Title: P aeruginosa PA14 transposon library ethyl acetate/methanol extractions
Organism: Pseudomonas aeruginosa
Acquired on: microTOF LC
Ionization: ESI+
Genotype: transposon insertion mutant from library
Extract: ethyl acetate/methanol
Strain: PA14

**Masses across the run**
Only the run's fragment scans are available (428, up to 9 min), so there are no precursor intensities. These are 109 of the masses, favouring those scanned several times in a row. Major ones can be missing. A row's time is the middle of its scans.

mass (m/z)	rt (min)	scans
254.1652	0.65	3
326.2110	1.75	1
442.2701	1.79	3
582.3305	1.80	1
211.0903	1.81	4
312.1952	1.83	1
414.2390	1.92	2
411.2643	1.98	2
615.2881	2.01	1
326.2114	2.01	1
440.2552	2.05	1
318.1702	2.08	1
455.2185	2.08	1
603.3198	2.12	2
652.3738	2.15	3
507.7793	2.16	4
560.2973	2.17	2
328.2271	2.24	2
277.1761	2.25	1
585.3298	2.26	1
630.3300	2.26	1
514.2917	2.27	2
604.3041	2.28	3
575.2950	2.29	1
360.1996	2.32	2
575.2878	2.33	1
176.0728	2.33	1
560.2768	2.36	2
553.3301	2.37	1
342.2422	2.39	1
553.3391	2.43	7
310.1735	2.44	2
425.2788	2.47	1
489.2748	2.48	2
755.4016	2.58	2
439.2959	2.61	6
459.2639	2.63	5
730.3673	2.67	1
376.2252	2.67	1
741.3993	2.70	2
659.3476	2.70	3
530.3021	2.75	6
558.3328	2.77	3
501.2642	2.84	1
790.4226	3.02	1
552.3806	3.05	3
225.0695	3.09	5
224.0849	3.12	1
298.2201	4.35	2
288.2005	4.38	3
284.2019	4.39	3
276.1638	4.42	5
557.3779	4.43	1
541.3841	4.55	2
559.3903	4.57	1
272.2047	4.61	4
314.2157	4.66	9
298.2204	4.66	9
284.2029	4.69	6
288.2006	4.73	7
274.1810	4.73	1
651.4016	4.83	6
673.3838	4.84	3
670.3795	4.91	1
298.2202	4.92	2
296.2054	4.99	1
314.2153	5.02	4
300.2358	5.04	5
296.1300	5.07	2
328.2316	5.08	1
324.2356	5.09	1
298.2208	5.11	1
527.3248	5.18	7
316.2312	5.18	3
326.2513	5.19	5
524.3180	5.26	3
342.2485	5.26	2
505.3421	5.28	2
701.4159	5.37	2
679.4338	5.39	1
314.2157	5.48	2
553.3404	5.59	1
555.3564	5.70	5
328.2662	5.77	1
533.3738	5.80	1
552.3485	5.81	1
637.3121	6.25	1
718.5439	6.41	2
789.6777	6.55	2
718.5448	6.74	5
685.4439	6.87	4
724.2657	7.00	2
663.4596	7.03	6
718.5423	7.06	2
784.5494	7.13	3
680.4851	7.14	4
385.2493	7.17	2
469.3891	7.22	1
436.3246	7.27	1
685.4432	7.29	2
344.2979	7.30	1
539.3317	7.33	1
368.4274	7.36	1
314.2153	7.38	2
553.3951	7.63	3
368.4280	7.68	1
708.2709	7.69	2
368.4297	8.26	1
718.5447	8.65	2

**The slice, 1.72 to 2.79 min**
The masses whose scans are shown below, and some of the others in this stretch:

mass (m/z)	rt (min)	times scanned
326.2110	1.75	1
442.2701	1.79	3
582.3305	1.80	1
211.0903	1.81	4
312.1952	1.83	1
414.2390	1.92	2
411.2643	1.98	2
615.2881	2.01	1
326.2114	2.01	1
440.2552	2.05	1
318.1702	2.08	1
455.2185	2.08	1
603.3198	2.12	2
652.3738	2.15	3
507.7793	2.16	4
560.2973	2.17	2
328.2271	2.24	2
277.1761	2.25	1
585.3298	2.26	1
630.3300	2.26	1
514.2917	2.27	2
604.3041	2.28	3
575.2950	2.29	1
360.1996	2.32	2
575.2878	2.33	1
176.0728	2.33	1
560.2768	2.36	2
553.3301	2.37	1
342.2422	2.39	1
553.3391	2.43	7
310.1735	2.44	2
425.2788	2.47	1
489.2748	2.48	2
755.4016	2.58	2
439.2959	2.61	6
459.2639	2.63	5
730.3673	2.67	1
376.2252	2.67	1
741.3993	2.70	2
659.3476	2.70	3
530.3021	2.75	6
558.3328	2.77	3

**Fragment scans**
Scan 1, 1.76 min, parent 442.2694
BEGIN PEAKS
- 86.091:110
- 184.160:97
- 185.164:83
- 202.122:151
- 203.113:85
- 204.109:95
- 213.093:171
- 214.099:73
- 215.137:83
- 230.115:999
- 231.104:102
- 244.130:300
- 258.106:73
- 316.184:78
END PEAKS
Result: Likely formula C20H35N5O6 ([M+H]+, ion C20H36N5O6+). This scan alone may not settle the call.

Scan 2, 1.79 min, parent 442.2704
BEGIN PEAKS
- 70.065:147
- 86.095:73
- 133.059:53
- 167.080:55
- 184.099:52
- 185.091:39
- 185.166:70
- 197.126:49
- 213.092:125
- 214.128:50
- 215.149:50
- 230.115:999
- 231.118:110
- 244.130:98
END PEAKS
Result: Likely formula C20H35N5O6 ([M+H]+, ion C20H36N5O6+). This scan alone may not settle the call.

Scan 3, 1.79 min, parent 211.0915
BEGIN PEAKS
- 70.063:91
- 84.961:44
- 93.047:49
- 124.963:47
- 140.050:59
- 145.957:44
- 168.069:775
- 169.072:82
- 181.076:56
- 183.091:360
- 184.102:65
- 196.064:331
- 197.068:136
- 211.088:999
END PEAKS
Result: Ion formula probably C10H15N2OS+. Another ion of the same compound would help confirm this. Some main peaks are unassigned, so the spectrum may be mixed.

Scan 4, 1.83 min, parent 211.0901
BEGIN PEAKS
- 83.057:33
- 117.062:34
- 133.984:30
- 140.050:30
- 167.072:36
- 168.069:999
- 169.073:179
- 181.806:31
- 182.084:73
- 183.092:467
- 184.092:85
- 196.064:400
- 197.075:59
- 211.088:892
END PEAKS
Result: Likely Pyocyanin, C[n+]1c2ccccc2nc2c([O-])cccc21 (C13H10N2O, [M+H]+). Likely class: Diazanaphthalenes.
Structure candidates for C13H10N2O [M+H]+, most likely first: Pyocyanin, C[n+]1c2ccccc2nc2c([O-])cccc21 0.88; something else 0.12

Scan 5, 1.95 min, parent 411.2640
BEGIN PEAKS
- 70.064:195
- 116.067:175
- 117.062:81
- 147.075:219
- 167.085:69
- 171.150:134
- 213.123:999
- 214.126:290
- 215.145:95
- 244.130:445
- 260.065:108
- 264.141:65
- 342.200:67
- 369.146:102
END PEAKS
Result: Assigned ions: 244.130 C10H18N3O4+, 213.123 C10H17N2O3+, 147.075 C5H11N2O3+. [M+H]+ of C20H34N4O5; a weak lead is CC(C)C(N)C(=O)NC(C(=O)N1CCCC1C(=O)N1CCCC1C(=O)O)C(C)C or something close to it. Likely class: Polypeptides.

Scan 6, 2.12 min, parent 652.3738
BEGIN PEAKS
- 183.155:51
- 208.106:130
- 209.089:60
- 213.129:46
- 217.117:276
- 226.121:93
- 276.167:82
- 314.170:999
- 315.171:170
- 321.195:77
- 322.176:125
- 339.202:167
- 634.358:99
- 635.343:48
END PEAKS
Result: Assigned product ions: 635.343 C30H47N6O9+, 634.358 C30H48N7O8+, 276.167 C10H22N5O4+, 209.089 C5H13N4O5+. Likely formula C30H49N7O9 ([M+H]+, ion C30H50N7O9+). Likely class: Polypeptides.
Structure candidates for C30H49N7O9 [M+H]+, most likely first: CC(C)CC(NC(=O)C1CCCN1C(=O)C(N)CCC(N)=O)C(=O)N1CCCC1C(=O)N1CCCC1C(=O)NC(C(=O)O)C(C)O (in silico) 0.13; something else 0.87

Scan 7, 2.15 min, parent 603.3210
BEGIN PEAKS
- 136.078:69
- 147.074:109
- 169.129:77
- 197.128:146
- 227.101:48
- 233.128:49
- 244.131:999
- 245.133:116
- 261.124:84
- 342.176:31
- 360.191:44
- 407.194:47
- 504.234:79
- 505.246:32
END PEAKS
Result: Fragments: 504.234 C25H34N3O8+, 261.124 C14H17N2O3+, 197.128 C10H17N2O2+. Likely CC(C)C(N)C(=O)N1CCCC1C(=O)NC(Cc1ccc(O)cc1)C(=O)N1CCCC1C(=O)NC(CCC(N)=O)C(=O)O or a close isomer (C29H42N6O8, [M+H]+). Likely class: Polypeptides.

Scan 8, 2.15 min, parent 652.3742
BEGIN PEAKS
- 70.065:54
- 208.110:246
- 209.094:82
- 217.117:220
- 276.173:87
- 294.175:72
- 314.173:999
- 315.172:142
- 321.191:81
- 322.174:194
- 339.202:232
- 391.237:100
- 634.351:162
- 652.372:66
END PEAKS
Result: Fragments: 634.351 C30H48N7O8+, 391.237 C20H31N4O4+, 294.175 C10H24N5O5+, 70.065 C4H8N+. Likely formula C30H49N7O9 ([M+H]+, ion C30H50N7O9+). Likely class: Polypeptides.
Structure candidates for C30H49N7O9 [M+H]+, most likely first: CC(C)CC(NC(=O)C1CCCN1C(=O)C(N)CCC(N)=O)C(=O)N1CCCC1C(=O)N1CCCC1C(=O)NC(C(=O)O)C(C)O (in silico) 0.13; something else 0.87

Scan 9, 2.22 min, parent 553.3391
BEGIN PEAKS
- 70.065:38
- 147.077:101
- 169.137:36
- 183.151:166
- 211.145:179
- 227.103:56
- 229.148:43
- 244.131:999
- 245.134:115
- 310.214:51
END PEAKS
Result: [M+H]+ of C26H44N6O7; a weak lead is CC(C)CC(N)C(=O)N1CCCC1C(=O)NC(C(=O)N1CCCC1C(=O)NC(CCC(N)=O)C(=O)O)C(C)C or something close to it.

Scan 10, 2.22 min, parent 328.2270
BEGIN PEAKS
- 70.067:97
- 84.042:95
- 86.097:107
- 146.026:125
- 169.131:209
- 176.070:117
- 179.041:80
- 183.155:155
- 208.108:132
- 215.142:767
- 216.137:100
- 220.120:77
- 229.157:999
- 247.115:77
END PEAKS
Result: Ion formula probably C16H30N3O4+. This scan alone may not settle the call.
Structure candidates for C16H29N3O4 [M+H]+, most likely first: Ile-Pro-Val, CCC(C)C(N)C(=O)N1CCCC1C(=O)NC(C(=O)O)C(C)C 0.15; Leu-Pro-Val, CC(C)CC(N)C(=O)N1CCCC1C(=O)NC(C(=O)O)C(C)C 0.05; CCC(C)C(NC(=O)C1CCCN1C(=O)C(N)C(C)C)C(=O)O 0.04; something else 0.76

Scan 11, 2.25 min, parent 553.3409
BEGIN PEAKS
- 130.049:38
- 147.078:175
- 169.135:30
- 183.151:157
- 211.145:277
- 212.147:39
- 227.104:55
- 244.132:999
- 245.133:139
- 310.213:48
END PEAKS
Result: Peaks explained: 211.145 C11H19N2O2+, 183.151 C10H19N2O+, 147.078 C5H11N2O3+. [M+H]+ of C26H44N6O7; a weak lead is CC(C)CC(N)C(=O)N1CCCC1C(=O)NC(C(=O)N1CCCC1C(=O)NC(CCC(N)=O)C(=O)O)C(C)C or something close to it.

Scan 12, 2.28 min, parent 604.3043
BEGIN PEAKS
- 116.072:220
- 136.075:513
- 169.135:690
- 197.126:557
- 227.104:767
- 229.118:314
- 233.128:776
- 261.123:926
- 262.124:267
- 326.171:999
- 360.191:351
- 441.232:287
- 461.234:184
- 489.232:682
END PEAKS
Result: Assigned product ions: 261.123 C14H17N2O3+, 233.128 C13H17N2O2+, 169.135 C9H17N2O+. Likely beta-casochemotide-1, CC(C)C(NC(=O)C1CCCN1C(=O)C(N)Cc1ccc(O)cc1)C(=O)NC(CCC(=O)O)C(=O)N1CCCC1C(=O)O or a close isomer (C29H41N5O9, [M+H]+). Likely class: Polypeptides.

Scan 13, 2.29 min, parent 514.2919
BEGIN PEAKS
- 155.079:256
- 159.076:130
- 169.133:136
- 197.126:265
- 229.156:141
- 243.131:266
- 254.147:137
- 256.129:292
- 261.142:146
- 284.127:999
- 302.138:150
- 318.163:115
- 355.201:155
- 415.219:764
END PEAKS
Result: Fragment formulas: 415.219 C23H31N2O5+, 256.129 C11H18N3O4+, 243.131 C11H19N2O4+. Ion formula probably C28H40N3O6+.
Structure candidates for C28H39N3O6 [M+H]+, most likely first: CCC(C)C(N)C(=O)OC12CCC(=O)C3Oc4c(OC(=O)C(N)C(C)C)ccc5c4C31CCN(C)C2C5 0.21; something else 0.79

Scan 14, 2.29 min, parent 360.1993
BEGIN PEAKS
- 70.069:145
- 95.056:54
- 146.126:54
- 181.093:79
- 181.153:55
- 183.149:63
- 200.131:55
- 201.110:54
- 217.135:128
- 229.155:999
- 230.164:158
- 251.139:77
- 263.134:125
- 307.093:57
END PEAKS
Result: Ion formula probably C16H30N3O4S+. This scan alone may not settle the call.
Structure candidates for C16H29N3O4S [M+H]+, most likely first: Met-Pro-Ile, CCC(C)C(NC(=O)C1CCCN1C(=O)C(N)CCSC)C(=O)O 0.21; Met-Pro-Leu, CSCCC(N)C(=O)N1CCCC1C(=O)NC(CC(C)C)C(=O)O 0.07; something else 0.72

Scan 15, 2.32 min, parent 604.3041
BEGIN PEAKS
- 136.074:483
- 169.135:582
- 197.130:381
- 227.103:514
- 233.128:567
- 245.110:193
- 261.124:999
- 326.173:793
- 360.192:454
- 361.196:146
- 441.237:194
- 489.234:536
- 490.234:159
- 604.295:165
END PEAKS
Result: Likely formula C29H41N5O9 ([M+H]+, ion C29H42N5O9+). This scan alone may not settle the call.
Structure candidates for C29H41N5O9 [M+H]+, most likely first: beta-casochemotide-1, CC(C)C(NC(=O)C1CCCN1C(=O)C(N)Cc1ccc(O)cc1)C(=O)NC(CCC(=O)O)C(=O)N1CCCC1C(=O)O 0.33; something else 0.67

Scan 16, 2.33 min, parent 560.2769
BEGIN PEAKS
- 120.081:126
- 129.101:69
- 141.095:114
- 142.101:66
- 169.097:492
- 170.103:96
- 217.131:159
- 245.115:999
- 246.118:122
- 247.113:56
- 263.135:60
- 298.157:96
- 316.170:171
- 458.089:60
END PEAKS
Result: Assigned ions: 263.135 C9H19N4O5+, 247.113 C18H15O+, 169.097 C8H13N2O2+, 129.101 C6H13N2O+, 120.081 C8H10N+. Likely CC(N)C(=O)N1CCCC1C(=O)NC(Cc1ccccc1)C(=O)N1CCCC1C(=O)NC(CCC(=O)O)C(=O)O or a close isomer (C27H37N5O8, [M+H]+).

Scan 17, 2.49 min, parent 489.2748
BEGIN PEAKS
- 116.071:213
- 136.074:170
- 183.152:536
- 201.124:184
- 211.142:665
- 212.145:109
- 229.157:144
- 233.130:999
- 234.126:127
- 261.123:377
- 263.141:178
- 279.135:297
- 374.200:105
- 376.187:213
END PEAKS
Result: [M+H]+ of C25H36N4O6; a weak lead is CC(C)CC(N)C(=O)N1CCCC1C(=O)NC(Cc1ccc(O)cc1)C(=O)N1CCCC1C(=O)O or something close to it. Likely class: Polypeptides.
Structure candidates for C25H36N4O6 [M+H]+, most likely first: CC(C)CC(N)C(=O)N1CCCC1C(=O)NC(Cc1ccc(O)cc1)C(=O)N1CCCC1C(=O)O 0.34; CCC(C)C(N)C(=O)N1CCCC1C(=O)NC(Cc1ccc(O)cc1)C(=O)N1CCCC1C(=O)O (in silico) 0.06; something else 0.60

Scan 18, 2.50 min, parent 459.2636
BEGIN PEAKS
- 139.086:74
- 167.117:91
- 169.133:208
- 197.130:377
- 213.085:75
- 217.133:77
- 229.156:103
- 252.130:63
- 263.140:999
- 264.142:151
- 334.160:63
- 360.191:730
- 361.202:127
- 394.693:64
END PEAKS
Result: Ion formula probably C24H35N4O5+. This scan alone may not settle the call.
Structure candidates for C24H34N4O5 [M+H]+, most likely first: CC(C)C(N)C(=O)N1CCCC1C(=O)N1CCCC1C(=O)NC(Cc1ccccc1)C(=O)O (in silico) 0.07; CC(C)C(NC(=O)C1CCCN1)C(=O)N1CCCC1C(=O)NC(Cc1ccccc1)C(=O)O (in silico) 0.03; something else 0.90

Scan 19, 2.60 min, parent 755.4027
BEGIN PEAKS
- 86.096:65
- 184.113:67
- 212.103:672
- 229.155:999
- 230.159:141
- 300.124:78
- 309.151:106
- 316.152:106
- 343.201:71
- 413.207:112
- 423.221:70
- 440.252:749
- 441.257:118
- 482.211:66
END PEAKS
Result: Likely formula C33H54N8O12 ([M+H]+, ion C33H55N8O12+). This scan alone may not settle the call.

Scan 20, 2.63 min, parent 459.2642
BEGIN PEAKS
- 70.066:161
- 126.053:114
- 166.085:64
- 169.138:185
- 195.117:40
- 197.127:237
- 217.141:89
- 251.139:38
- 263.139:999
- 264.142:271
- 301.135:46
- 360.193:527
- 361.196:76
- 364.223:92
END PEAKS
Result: Ion formula probably C24H35N4O5+. This scan alone may not settle the call.
Structure candidates for C24H34N4O5 [M+H]+, most likely first: CC(C)C(N)C(=O)N1CCCC1C(=O)N1CCCC1C(=O)NC(Cc1ccccc1)C(=O)O (in silico) 0.07; CC(C)C(NC(=O)C1CCCN1)C(=O)N1CCCC1C(=O)NC(Cc1ccccc1)C(=O)O (in silico) 0.03; something else 0.90

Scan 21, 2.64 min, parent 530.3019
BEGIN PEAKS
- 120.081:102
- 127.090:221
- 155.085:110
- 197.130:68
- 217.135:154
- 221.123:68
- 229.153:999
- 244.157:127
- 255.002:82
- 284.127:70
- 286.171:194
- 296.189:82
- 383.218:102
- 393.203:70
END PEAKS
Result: [M+H]+ of C27H39N5O6; a weak lead is CCC(C)C(NC(=O)C1CCCN1C(=O)CNC(=O)C1CCCN1C(=O)C(N)Cc1ccccc1)C(=O)O or something close to it. Likely class: Polypeptides. This scan alone may not settle the call.
Structure candidates for C27H39N5O6 [M+H]+, most likely first: CCC(C)C(NC(=O)C1CCCN1C(=O)CNC(=O)C1CCCN1C(=O)C(N)Cc1ccccc1)C(=O)O 0.33; CC(C)CC(NC(=O)C1CCCN1C(=O)CNC(=O)C1CCCN1C(=O)C(N)Cc1ccccc1)C(=O)O (in silico) 0.07; CCC(C)C(NC(=O)C1CCCN1C(=O)C(Cc1ccccc1)NC(=O)C1CCCN1C(=O)CN)C(=O)O 0.03; something else 0.57

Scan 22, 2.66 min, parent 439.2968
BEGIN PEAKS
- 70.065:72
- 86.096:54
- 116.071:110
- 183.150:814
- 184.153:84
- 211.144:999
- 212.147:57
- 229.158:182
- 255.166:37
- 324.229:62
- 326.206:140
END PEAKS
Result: Ion formula probably C22H39N4O5+. This scan alone may not settle the call.
Structure candidates for C22H38N4O5 [M+H]+, most likely first: CCC(C)C(N)C(=O)N1CCCC1C(=O)NC(CC(C)C)C(=O)N1CCCC1C(=O)O (in silico) 0.05; CC(C)CC(N)C(=O)N1CCCC1C(=O)NC(CC(C)C)C(=O)N1CCCC1C(=O)O (in silico) 0.04; CCC(C)C(NC(=O)C1CCCN1C(=O)C(N)CC(C)C)C(=O)N1CCCC1C(=O)O (in silico) 0.03; something else 0.88

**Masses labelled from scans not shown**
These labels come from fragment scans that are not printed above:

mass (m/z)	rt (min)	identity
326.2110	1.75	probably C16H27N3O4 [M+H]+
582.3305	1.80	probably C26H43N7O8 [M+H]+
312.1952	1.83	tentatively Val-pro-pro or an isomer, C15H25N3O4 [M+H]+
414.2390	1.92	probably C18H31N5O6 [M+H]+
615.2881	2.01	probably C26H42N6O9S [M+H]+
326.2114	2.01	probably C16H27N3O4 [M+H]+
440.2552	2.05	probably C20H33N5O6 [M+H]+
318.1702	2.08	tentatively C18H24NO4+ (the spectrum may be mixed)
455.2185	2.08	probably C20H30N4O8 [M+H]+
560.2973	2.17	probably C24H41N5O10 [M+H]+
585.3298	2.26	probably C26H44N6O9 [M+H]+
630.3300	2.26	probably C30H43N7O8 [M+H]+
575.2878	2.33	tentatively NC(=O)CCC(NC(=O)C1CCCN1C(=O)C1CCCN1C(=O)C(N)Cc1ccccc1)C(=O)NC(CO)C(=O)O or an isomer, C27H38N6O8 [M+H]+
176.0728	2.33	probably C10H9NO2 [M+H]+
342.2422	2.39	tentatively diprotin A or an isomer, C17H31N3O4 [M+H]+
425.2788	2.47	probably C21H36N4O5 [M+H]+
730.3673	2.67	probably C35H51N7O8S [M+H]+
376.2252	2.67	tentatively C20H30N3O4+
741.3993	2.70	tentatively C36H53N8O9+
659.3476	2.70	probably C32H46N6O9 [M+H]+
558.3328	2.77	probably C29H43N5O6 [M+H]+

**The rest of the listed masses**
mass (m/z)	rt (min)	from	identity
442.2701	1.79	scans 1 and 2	probably C20H35N5O6 [M+H]+
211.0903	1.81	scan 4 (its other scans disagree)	likely Pyocyanin, C13H10N2O [M+H]+
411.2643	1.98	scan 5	tentatively CC(C)C(N)C(=O)NC(C(=O)N1CCCC1C(=O)N1CCCC1C(=O)O)C(C)C or an isomer, C20H34N4O5 [M+H]+
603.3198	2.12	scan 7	likely CC(C)C(N)C(=O)N1CCCC1C(=O)NC(Cc1ccc(O)cc1)C(=O)N1CCCC1C(=O)NC(CCC(N)=O)C(=O)O or an isomer, C29H42N6O8 [M+H]+
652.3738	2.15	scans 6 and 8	probably C30H49N7O9 [M+H]+
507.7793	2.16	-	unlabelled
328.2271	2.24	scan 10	tentatively C16H30N3O4+
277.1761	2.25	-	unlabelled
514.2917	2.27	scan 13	tentatively C28H40N3O6+
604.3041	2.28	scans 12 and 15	likely beta-casochemotide-1 or an isomer, C29H41N5O9 [M+H]+
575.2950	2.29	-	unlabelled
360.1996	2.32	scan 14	tentatively C16H30N3O4S+
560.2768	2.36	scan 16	likely CC(N)C(=O)N1CCCC1C(=O)NC(Cc1ccccc1)C(=O)N1CCCC1C(=O)NC(CCC(=O)O)C(=O)O or an isomer, C27H37N5O8 [M+H]+
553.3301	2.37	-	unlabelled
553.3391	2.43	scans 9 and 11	tentatively CC(C)CC(N)C(=O)N1CCCC1C(=O)NC(C(=O)N1CCCC1C(=O)NC(CCC(N)=O)C(=O)O)C(C)C or an isomer, C26H44N6O7 [M+H]+
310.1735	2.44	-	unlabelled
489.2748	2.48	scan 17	tentatively CC(C)CC(N)C(=O)N1CCCC1C(=O)NC(Cc1ccc(O)cc1)C(=O)N1CCCC1C(=O)O or an isomer, C25H36N4O6 [M+H]+
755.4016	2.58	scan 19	probably C33H54N8O12 [M+H]+
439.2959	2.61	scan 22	tentatively C22H39N4O5+
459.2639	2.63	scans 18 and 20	tentatively C24H35N4O5+
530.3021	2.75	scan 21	tentatively CCC(C)C(NC(=O)C1CCCN1C(=O)CNC(=O)C1CCCN1C(=O)C(N)Cc1ccccc1)C(=O)O or an isomer, C27H39N5O6 [M+H]+